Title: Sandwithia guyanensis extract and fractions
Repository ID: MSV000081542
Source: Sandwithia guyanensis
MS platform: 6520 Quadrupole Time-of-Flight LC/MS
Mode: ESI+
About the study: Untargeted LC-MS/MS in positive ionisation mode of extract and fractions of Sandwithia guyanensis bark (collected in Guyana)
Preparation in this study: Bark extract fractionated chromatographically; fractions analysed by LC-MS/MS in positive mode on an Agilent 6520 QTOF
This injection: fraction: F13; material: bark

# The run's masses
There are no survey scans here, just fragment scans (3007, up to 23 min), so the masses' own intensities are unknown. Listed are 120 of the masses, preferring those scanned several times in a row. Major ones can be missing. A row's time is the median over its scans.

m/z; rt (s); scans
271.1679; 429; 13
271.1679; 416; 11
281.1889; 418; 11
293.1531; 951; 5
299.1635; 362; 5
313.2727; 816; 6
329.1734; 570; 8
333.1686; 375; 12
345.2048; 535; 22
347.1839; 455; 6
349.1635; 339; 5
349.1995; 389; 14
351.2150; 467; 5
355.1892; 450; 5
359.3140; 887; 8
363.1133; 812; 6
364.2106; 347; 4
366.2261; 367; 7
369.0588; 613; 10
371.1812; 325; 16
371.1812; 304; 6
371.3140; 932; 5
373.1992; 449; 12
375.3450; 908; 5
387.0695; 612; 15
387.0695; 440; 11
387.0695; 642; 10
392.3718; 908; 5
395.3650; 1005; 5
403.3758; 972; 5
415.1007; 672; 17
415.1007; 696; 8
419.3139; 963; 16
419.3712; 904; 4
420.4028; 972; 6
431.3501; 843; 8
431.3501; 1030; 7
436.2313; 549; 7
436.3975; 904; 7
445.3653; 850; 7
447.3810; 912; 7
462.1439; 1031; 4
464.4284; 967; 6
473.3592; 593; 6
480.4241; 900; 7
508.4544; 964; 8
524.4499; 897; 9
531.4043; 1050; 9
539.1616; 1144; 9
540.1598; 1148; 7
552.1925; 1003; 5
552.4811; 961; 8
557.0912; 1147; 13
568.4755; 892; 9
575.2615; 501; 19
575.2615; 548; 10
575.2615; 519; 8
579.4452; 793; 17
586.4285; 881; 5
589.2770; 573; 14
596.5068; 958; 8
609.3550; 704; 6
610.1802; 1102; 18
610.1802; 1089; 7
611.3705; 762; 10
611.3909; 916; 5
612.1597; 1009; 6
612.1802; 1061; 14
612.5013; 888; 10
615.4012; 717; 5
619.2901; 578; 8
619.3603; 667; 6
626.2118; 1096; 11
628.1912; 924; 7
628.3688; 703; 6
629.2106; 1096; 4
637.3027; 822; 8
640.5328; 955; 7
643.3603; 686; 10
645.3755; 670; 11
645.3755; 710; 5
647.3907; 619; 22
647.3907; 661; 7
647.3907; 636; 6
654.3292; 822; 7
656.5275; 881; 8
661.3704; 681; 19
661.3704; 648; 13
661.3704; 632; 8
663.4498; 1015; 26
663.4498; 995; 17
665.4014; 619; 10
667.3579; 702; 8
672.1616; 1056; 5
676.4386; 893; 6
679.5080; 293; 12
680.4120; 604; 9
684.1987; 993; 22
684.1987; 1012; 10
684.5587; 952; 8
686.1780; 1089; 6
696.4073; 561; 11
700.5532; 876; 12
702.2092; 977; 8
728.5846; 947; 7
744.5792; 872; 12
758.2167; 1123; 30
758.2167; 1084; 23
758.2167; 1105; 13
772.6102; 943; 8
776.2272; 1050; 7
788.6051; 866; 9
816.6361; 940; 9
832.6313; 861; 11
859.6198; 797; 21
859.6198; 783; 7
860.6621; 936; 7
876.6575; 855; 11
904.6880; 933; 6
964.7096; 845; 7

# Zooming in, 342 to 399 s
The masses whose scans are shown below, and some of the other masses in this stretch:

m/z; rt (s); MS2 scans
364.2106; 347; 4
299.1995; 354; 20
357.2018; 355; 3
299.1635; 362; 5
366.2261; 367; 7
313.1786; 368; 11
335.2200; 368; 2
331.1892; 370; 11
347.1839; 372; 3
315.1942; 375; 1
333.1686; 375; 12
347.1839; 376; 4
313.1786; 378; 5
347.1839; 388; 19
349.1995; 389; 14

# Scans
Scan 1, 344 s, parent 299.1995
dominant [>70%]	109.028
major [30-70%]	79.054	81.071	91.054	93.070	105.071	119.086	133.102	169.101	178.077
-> Ion formula C20H27O2+; adduct and structure open.
Peak assignments:
- 169.101 C13H13+ (C7H14O2 lost)
- 133.102 C10H13+ (C10H14O2 lost)
- 119.086 C9H11+ (C11H16O2 lost)
- 109.028 C6H5O2+ (C14H22 lost)
- 105.071 C8H9+ (C12H18O2 lost)
- 93.070 C7H9+
- 91.054 C7H7+
- 81.071 C6H9+
- 79.054 C6H7+
Chance of each structure for C20H26O2 [M+H]+:
- Norethynodrel, C#CC1(O)CCC2C3CCC4=C(CCC(=O)C4)C3CCC21C (0.29)
- CC1=CCc2oc(cc2C)C(=O)C(C)=CC2C(CC1)C2(C)C (0.04)
- not listed (0.67)

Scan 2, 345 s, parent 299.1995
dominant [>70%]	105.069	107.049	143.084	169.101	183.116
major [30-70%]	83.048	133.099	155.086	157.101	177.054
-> Ion formula C20H27O2+; adduct and structure open.
Peak assignments:
- 183.116 C14H15+ (C6H12O2 lost)
- 169.101 C13H13+ (C7H14O2 lost)
- 157.101 C12H13+ (C8H14O2 lost)
- 155.086 C12H11+ (C8H16O2 lost)
- 107.049 C7H7O+ (C13H20O lost)
- 105.069 C8H9+ (C12H18O2 lost)

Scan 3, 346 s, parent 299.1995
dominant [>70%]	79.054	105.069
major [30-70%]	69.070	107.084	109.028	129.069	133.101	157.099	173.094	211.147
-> Ion formula C20H27O2+; adduct and structure open.
Peak assignments:
- 211.147 C16H19+ (C4H8O2 lost)
- 133.101 C10H13+ (C10H14O2 lost)
- 129.069 C10H9+ (C10H18O2 lost)
- 109.028 C6H5O2+ (C14H22 lost)
- 105.069 C8H9+ (C12H18O2 lost)
- 79.054 C6H7+
- 69.070 C5H9+

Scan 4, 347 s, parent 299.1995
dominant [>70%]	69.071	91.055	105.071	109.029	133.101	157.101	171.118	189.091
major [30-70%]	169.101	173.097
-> Ion formula C20H27O2+; adduct and structure open. A better scan would help confirm this.
Peak assignments:
- 189.091 C12H13O2+ (C8H14 lost)
- 173.097 C12H13O+ (C8H14O lost)
- 169.101 C13H13+ (C7H14O2 lost)
- 157.101 C12H13+ (C8H14O2 lost)
- 133.101 C10H13+ (C10H14O2 lost)
- 109.029 C6H5O2+ (C14H22 lost)
- 91.055 C7H7+

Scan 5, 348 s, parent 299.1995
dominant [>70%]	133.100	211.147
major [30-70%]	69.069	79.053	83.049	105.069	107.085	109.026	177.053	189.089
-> Ion formula C20H27O2+; adduct and structure open. A better scan would help confirm this.

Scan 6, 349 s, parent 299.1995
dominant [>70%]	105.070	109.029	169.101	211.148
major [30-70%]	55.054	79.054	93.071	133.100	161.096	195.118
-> Ion formula C20H27O2+; adduct and structure open.
Peak assignments:
- 211.148 C16H19+ (C4H8O2 lost)
- 195.118 C15H15+ (C5H12O2 lost)
- 169.101 C13H13+ (C7H14O2 lost)
- 161.096 C11H13O+ (C9H14O lost)
- 109.029 C6H5O2+ (C14H22 lost)
- 105.070 C8H9+ (C12H18O2 lost)
- 93.071 C7H9+
- 79.054 C6H7+
- 55.054 C4H7+

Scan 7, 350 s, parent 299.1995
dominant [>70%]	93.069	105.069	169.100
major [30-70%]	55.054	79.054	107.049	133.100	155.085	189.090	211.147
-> Ion formula C20H27O2+; adduct and structure open.
Peak assignments:
- 211.147 C16H19+ (C4H8O2 lost)
- 155.085 C12H11+ (C8H16O2 lost)
- 133.100 C10H13+ (C10H14O2 lost)
- 107.049 C7H7O+ (C13H20O lost)
- 105.069 C8H9+ (C12H18O2 lost)
- 93.069 C7H9+
- 79.054 C6H7+
- 55.054 C4H7+

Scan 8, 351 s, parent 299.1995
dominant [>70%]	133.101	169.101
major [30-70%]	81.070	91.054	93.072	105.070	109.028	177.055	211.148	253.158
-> Ion formula C20H27O2+; adduct and structure open.
Peak assignments:
- 253.158 C18H21O+ (C2H6O lost)
- 211.148 C16H19+ (C4H8O2 lost)
- 169.101 C13H13+ (C7H14O2 lost)
- 133.101 C10H13+ (C10H14O2 lost)
- 109.028 C6H5O2+ (C14H22 lost)
- 105.070 C8H9+ (C12H18O2 lost)
- 91.054 C7H7+
- 81.070 C6H9+

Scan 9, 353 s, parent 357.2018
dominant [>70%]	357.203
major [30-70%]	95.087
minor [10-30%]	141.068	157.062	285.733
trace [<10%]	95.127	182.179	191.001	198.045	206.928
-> Best ion formula, uncertain: C20H30NaO4+. A better scan would help confirm this.

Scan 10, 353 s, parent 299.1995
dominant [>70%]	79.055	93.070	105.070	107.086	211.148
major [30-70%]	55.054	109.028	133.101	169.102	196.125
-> Ion formula C20H27O2+; adduct and structure open.
Peak assignments:
- 211.148 C16H19+ (C4H8O2 lost)
- 196.125 C15H16+•
- 169.102 C13H13+ (C7H14O2 lost)
- 133.101 C10H13+ (C10H14O2 lost)
- 109.028 C6H5O2+ (C14H22 lost)
- 107.086 C8H11+ (C12H16O2 lost)
- 105.070 C8H9+ (C12H18O2 lost)
- 93.070 C7H9+
- 79.055 C6H7+
- 55.054 C4H7+

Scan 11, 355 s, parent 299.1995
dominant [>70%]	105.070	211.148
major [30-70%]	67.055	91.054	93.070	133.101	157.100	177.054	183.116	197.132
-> Ion formula C20H27O2+; adduct and structure open.
Peak assignments:
- 211.148 C16H19+ (C4H8O2 lost)
- 197.132 C15H17+ (C5H10O2 lost)
- 183.116 C14H15+ (C6H12O2 lost)
- 157.100 C12H13+ (C8H14O2 lost)
- 133.101 C10H13+ (C10H14O2 lost)
- 105.070 C8H9+ (C12H18O2 lost)
- 93.070 C7H9+
- 91.054 C7H7+
- 67.055 C5H7+

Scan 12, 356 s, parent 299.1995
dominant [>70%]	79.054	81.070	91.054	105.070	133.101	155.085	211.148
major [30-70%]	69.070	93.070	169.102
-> Ion formula C20H27O2+; adduct and structure open.
Peak assignments:
- 211.148 C16H19+ (C4H8O2 lost)
- 169.102 C13H13+ (C7H14O2 lost)
- 155.085 C12H11+ (C8H16O2 lost)
- 133.101 C10H13+ (C10H14O2 lost)
- 105.070 C8H9+ (C12H18O2 lost)
- 93.070 C7H9+
- 91.054 C7H7+
- 81.070 C6H9+
- 79.054 C6H7+
- 69.070 C5H9+

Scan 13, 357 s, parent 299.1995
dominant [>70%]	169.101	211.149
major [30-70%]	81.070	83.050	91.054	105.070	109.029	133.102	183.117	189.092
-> Ion formula C20H27O2+; adduct and structure open.
Peak assignments:
- 211.149 C16H19+ (C4H8O2 lost)
- 189.092 C12H13O2+ (C8H14 lost)
- 183.117 C14H15+ (C6H12O2 lost)
- 169.101 C13H13+ (C7H14O2 lost)
- 133.102 C10H13+ (C10H14O2 lost)
- 109.029 C6H5O2+ (C14H22 lost)
- 105.070 C8H9+ (C12H18O2 lost)
- 91.054 C7H7+
- 83.050 C5H7O+
- 81.070 C6H9+

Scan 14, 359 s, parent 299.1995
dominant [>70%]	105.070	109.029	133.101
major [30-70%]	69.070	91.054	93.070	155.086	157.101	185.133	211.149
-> Ion formula C20H27O2+; adduct and structure open.
Peak assignments:
- 211.149 C16H19+ (C4H8O2 lost)
- 185.133 C14H17+ (C6H10O2 lost)
- 157.101 C12H13+ (C8H14O2 lost)
- 155.086 C12H11+ (C8H16O2 lost)
- 133.101 C10H13+ (C10H14O2 lost)
- 109.029 C6H5O2+ (C14H22 lost)
- 105.070 C8H9+ (C12H18O2 lost)
- 93.070 C7H9+
- 91.054 C7H7+
- 69.070 C5H9+

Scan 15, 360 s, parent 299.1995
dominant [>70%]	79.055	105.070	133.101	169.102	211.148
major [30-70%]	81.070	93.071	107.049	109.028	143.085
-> Ion formula C20H27O2+; adduct and structure open.
Peak assignments:
- 211.148 C16H19+ (C4H8O2 lost)
- 143.085 C11H11+ (C9H16O2 lost)
- 133.101 C10H13+ (C10H14O2 lost)
- 109.028 C6H5O2+ (C14H22 lost)
- 107.049 C7H7O+ (C13H20O lost)
- 105.070 C8H9+ (C12H18O2 lost)
- 93.071 C7H9+
- 81.070 C6H9+
- 79.055 C6H7+

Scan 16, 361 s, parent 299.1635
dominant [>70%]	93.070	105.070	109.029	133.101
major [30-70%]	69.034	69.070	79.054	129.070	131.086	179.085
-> Best ion formula, uncertain: C19H23O3+.
Peak assignments:
- 179.085 C14H11+ (C5H12O3 lost)
- 133.101 C10H13+ (C9H10O3 lost)
- 131.086 C10H11+ (C9H12O3 lost)
- 129.070 C10H9+ (C9H14O3 lost)
- 109.029 C6H5O2+ (C13H18O lost)
- 105.070 C8H9+ (C11H14O3 lost)
- 93.070 C7H9+
- 79.054 C6H7+
- 69.070 C5H9+
- 69.034 C4H5O+

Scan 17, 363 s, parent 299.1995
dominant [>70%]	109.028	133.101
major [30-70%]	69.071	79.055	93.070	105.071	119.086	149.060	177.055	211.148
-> Ion formula C20H27O2+; adduct and structure open.
Peak assignments:
- 211.148 C16H19+ (C4H8O2 lost)
- 149.060 C9H9O2+ (C11H18 lost)
- 133.101 C10H13+ (C10H14O2 lost)
- 119.086 C9H11+ (C11H16O2 lost)
- 109.028 C6H5O2+ (C14H22 lost)
- 105.071 C8H9+ (C12H18O2 lost)
- 93.070 C7H9+
- 79.055 C6H7+
- 69.071 C5H9+
Chance of each structure for C20H26O2 [M+H]+:
- Norethindrone, C#CC1(O)CCC2C3CCC4=CC(=O)CCC4C3CCC21C (0.12)
- CC1=CC(=CC2C3CC(CC4=CCC(C)C43)C2(C)C)OC1=O (0.04)
- CC=C(C)C=CC=C(C)C=CC1=C(C)C(=O)C(O)=CC1(C)C (0.04)
- not listed (0.80)

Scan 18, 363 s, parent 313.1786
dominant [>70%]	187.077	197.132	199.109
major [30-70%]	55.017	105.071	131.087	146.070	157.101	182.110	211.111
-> Ion formula C20H25O3+; adduct and structure open.
Peak assignments:
- 211.111 C15H15O+ (C5H10O2 lost)
- 197.132 C15H17+ (C5H8O3 lost)
- 182.110 C14H14+•
- 157.101 C12H13+ (C8H12O3 lost)
- 131.087 C10H11+ (C10H14O3 lost)
- 105.071 C8H9+
- 55.017 C3H3O+

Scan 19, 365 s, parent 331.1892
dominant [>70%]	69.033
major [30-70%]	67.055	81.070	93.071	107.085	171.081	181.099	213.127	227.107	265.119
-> Ion formula C20H27O4+; adduct and structure open.
Peak assignments:
- 227.107 C15H15O2+ (C5H12O2 lost)
- 213.127 C15H17O+ (C5H10O3 lost)
- 171.081 C12H11O+ (C8H16O3 lost)
- 107.085 C8H11+
- 93.071 C7H9+
- 81.070 C6H9+
- 69.033 C4H5O+
- 67.055 C5H7+

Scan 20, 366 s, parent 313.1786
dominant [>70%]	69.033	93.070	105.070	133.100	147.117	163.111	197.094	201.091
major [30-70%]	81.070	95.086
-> Ion formula C20H25O3+; adduct and structure open.
Peak assignments:
- 201.091 C13H13O2+ (C7H12O lost)
- 163.111 C11H15O+ (C9H10O2 lost)
- 147.117 C11H15+ (C9H10O3 lost)
- 105.070 C8H9+
- 95.086 C7H11+
- 93.070 C7H9+
- 81.070 C6H9+
- 69.033 C4H5O+

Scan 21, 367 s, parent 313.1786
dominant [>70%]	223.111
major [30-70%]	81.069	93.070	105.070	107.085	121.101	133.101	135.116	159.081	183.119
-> Ion formula C20H25O3+; adduct and structure open.
Peak assignments:
- 223.111 C16H15O+ (C4H10O2 lost)
- 159.081 C11H11O+ (C9H14O2 lost)
- 133.101 C10H13+ (C10H12O3 lost)
- 121.101 C9H13+ (C11H12O3 lost)
- 107.085 C8H11+
- 105.070 C8H9+
- 93.070 C7H9+

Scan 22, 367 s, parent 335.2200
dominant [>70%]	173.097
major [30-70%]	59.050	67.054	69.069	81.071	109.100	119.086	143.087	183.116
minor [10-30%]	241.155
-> Ion formula C20H31O4+; adduct and structure open.
Peak assignments:
- 183.116 C14H15+
- 173.097 C12H13O+ (C8H18O3 lost)
- 119.086 C9H11+
- 109.100 C8H13+
- 81.071 C6H9+
- 69.069 C5H9+
- 67.054 C5H7+

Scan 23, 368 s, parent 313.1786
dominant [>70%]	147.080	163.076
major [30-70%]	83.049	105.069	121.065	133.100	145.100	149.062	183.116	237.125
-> Ion formula C20H25O3+; adduct and structure open.
Peak assignments:
- 163.076 C10H11O2+ (C10H14O lost)
- 147.080 C10H11O+ (C10H14O2 lost)
- 121.065 C8H9O+ (C12H16O2 lost)
- 83.049 C5H7O+

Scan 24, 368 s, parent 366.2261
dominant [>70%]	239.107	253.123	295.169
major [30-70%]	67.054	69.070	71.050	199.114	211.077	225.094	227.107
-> Ion formula C20H32NO5+; adduct and structure open.

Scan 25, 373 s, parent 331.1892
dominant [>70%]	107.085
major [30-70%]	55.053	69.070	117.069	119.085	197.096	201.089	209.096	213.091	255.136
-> Ion formula C20H27O4+; adduct and structure open.
Peak assignments:
- 213.091 C14H13O2+ (C6H14O2 lost)
- 197.096 C14H13O+ (C6H14O3 lost)
- 119.085 C9H11+
- 117.069 C9H9+
- 107.085 C8H11+
- 69.070 C5H9+

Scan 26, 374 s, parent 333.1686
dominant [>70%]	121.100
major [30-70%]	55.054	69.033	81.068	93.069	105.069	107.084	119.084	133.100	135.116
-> Ion formula C19H25O5+; adduct and structure open.
Peak assignments:
- 133.100 C10H13+
- 121.100 C9H13+
- 105.069 C8H9+
- 93.069 C7H9+
- 69.033 C4H5O+
- 55.054 C4H7+

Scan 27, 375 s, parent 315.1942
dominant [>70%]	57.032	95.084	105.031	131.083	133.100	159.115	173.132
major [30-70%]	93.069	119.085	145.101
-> Ion formula C20H27O3+; adduct and structure open.

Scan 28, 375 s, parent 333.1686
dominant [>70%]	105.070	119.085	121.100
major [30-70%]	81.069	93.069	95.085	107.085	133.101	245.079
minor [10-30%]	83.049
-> Likely formula C19H24O5 ([M+H]+, ion C19H25O5+).
Peak assignments:
- 133.101 C10H13+
- 121.100 C9H13+
- 119.085 C9H11+
- 105.070 C8H9+
- 95.085 C7H11+
- 93.069 C7H9+
- 83.049 C5H7O+
- 81.069 C6H9+

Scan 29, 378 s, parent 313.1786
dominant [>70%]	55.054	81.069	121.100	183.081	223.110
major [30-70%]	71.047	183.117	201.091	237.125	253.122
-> Ion formula C20H25O3+; adduct and structure open.

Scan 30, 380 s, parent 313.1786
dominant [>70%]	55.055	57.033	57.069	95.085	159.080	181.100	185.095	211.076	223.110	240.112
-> Ion formula C20H25O3+; adduct and structure open.
Peak assignments:
- 211.076 C14H11O2+ (C6H14O lost)
- 185.095 C13H13O+ (C7H12O2 lost)
- 159.080 C11H11O+ (C9H14O2 lost)
- 57.069 C4H9+
- 57.033 C3H5O+
- 55.055 C4H7+

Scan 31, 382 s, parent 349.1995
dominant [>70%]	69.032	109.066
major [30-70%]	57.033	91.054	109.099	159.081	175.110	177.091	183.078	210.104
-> Likely formula C20H28O5 ([M+H]+, ion C20H29O5+).

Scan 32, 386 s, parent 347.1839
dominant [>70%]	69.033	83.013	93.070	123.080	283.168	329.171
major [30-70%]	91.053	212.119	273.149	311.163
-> Ion formula C20H27O5+; adduct and structure open.
Peak assignments:
- 311.163 C20H23O3+ (2 H2O lost)
- 273.149 C17H21O3+ (C3H6O2 lost)
- 212.119 C15H16O+•
- 123.080 C8H11O+
- 93.070 C7H9+
- 83.013 C4H3O2+
- 69.033 C4H5O+
Chance of each structure for C20H26O5 [M+H]+:
- C=C1C2CCC3C45COC(O)(C(O)C4C(C)(C)C=CC5=O)C3(C2)C1O (0.13)
- C=C1C(=O)C23C(O)CC4C(C)(C=O)CCCC4(C)C2C(=O)CC1C3O (0.08)
- C=C1C(=O)C23CC1CCC2(O)C1(C)CCCC2(C)C(=O)OC(C21)C3O (0.06)
- not listed (0.73)

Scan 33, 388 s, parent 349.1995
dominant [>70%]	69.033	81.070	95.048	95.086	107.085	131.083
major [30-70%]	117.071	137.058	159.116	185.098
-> Ion formula C20H29O5+; adduct and structure open.
Peak assignments:
- 159.116 C12H15+ (C8H14O5 lost)
- 117.071 C9H9+
- 107.085 C8H11+
- 95.086 C7H11+
- 95.048 C6H7O+
- 81.070 C6H9+
- 69.033 C4H5O+

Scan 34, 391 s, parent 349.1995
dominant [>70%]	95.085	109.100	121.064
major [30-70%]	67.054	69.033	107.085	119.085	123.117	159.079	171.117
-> Likely formula C20H28O5 ([M+H]+, ion C20H29O5+).

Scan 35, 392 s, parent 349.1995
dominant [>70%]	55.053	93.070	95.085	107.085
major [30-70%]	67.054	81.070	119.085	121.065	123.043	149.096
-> Likely formula C20H28O5 ([M+H]+, ion C20H29O5+).
Peak assignments:
- 149.096 C10H13O+
- 121.065 C8H9O+
- 119.085 C9H11+
- 107.085 C8H11+
- 95.085 C7H11+
- 93.070 C7H9+
- 81.070 C6H9+
- 67.054 C5H7+
- 55.053 C4H7+

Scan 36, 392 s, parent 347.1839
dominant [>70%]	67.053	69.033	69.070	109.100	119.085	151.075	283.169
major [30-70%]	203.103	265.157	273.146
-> Likely formula C20H26O5 ([M+H]+, ion C20H27O5+).

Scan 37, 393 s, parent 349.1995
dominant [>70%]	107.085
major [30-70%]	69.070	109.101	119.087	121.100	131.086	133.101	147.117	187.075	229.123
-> Likely formula C20H28O5 ([M+H]+, ion C20H29O5+).
Peak assignments:
- 229.123 C15H17O2+ (C5H12O3 lost)
- 187.075 C12H11O2+ (C8H18O3 lost)
- 147.117 C11H15+
- 133.101 C10H13+
- 131.086 C10H11+
- 121.100 C9H13+
- 109.101 C8H13+
- 107.085 C8H11+
- 69.070 C5H9+

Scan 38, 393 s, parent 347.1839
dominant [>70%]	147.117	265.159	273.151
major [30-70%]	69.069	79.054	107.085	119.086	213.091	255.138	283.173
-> Ion formula C20H27O5+; adduct and structure open.
Peak assignments:
- 265.159 C19H21O+
- 255.138 C17H19O2+ (C3H8O3 lost)
- 213.091 C14H13O2+ (C6H14O3 lost)
- 147.117 C11H15+
- 119.086 C9H11+
- 107.085 C8H11+
- 79.054 C6H7+
- 69.069 C5H9+

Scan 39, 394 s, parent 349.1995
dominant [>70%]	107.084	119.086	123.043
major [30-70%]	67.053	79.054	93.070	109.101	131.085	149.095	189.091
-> Likely formula C20H28O5 ([M+H]+, ion C20H29O5+).

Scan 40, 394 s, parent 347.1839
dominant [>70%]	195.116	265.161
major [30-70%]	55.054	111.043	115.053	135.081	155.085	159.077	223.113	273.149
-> Likely formula C20H26O5 ([M+H]+, ion C20H27O5+).

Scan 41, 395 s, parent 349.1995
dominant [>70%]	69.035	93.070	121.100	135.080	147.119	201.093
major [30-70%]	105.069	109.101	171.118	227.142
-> Ion formula C20H29O5+; adduct and structure open.
Peak assignments:
- 227.142 C16H19O+ (C4H10O4 lost)
- 135.080 C9H11O+
- 109.101 C8H13+
- 105.069 C8H9+
- 93.070 C7H9+

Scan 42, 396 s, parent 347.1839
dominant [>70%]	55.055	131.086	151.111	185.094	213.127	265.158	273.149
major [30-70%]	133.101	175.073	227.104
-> Ion formula C20H27O5+; adduct and structure open.
Peak assignments:
- 273.149 C17H21O3+ (C3H6O2 lost)
- 265.158 C19H21O+
- 213.127 C15H17O+ (C5H10O4 lost)
- 151.111 C10H15O+ (C10H12O4 lost)
- 133.101 C10H13+
- 131.086 C10H11+
- 55.055 C4H7+

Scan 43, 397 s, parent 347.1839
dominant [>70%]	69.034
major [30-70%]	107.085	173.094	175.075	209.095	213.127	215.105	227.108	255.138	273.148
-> Ion formula C20H27O5+; adduct and structure open.

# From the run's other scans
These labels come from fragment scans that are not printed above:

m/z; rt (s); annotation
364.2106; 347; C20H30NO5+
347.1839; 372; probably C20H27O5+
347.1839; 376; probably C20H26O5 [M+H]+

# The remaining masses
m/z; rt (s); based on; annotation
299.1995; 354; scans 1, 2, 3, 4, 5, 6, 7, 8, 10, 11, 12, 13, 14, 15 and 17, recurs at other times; C20H27O2+ (perhaps background, or a peak's tail)
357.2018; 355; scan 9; tentatively C20H30NaO4+
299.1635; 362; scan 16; tentatively C19H23O3+
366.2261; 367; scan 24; probably C20H32NO5+
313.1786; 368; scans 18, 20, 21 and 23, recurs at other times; C20H25O3+ (perhaps background, or a peak's tail)
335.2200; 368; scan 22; C20H31O4+
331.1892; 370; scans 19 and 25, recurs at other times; C20H27O4+ (perhaps background, or a peak's tail)
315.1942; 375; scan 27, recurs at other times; probably C20H27O3+ (perhaps background, or a peak's tail)
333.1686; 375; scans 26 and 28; probably C19H24O5 [M+H]+
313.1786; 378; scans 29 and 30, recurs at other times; probably C20H25O3+ (perhaps background, or a peak's tail)
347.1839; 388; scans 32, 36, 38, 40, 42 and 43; probably C20H26O5 [M+H]+
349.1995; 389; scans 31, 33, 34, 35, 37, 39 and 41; probably C20H28O5 [M+H]+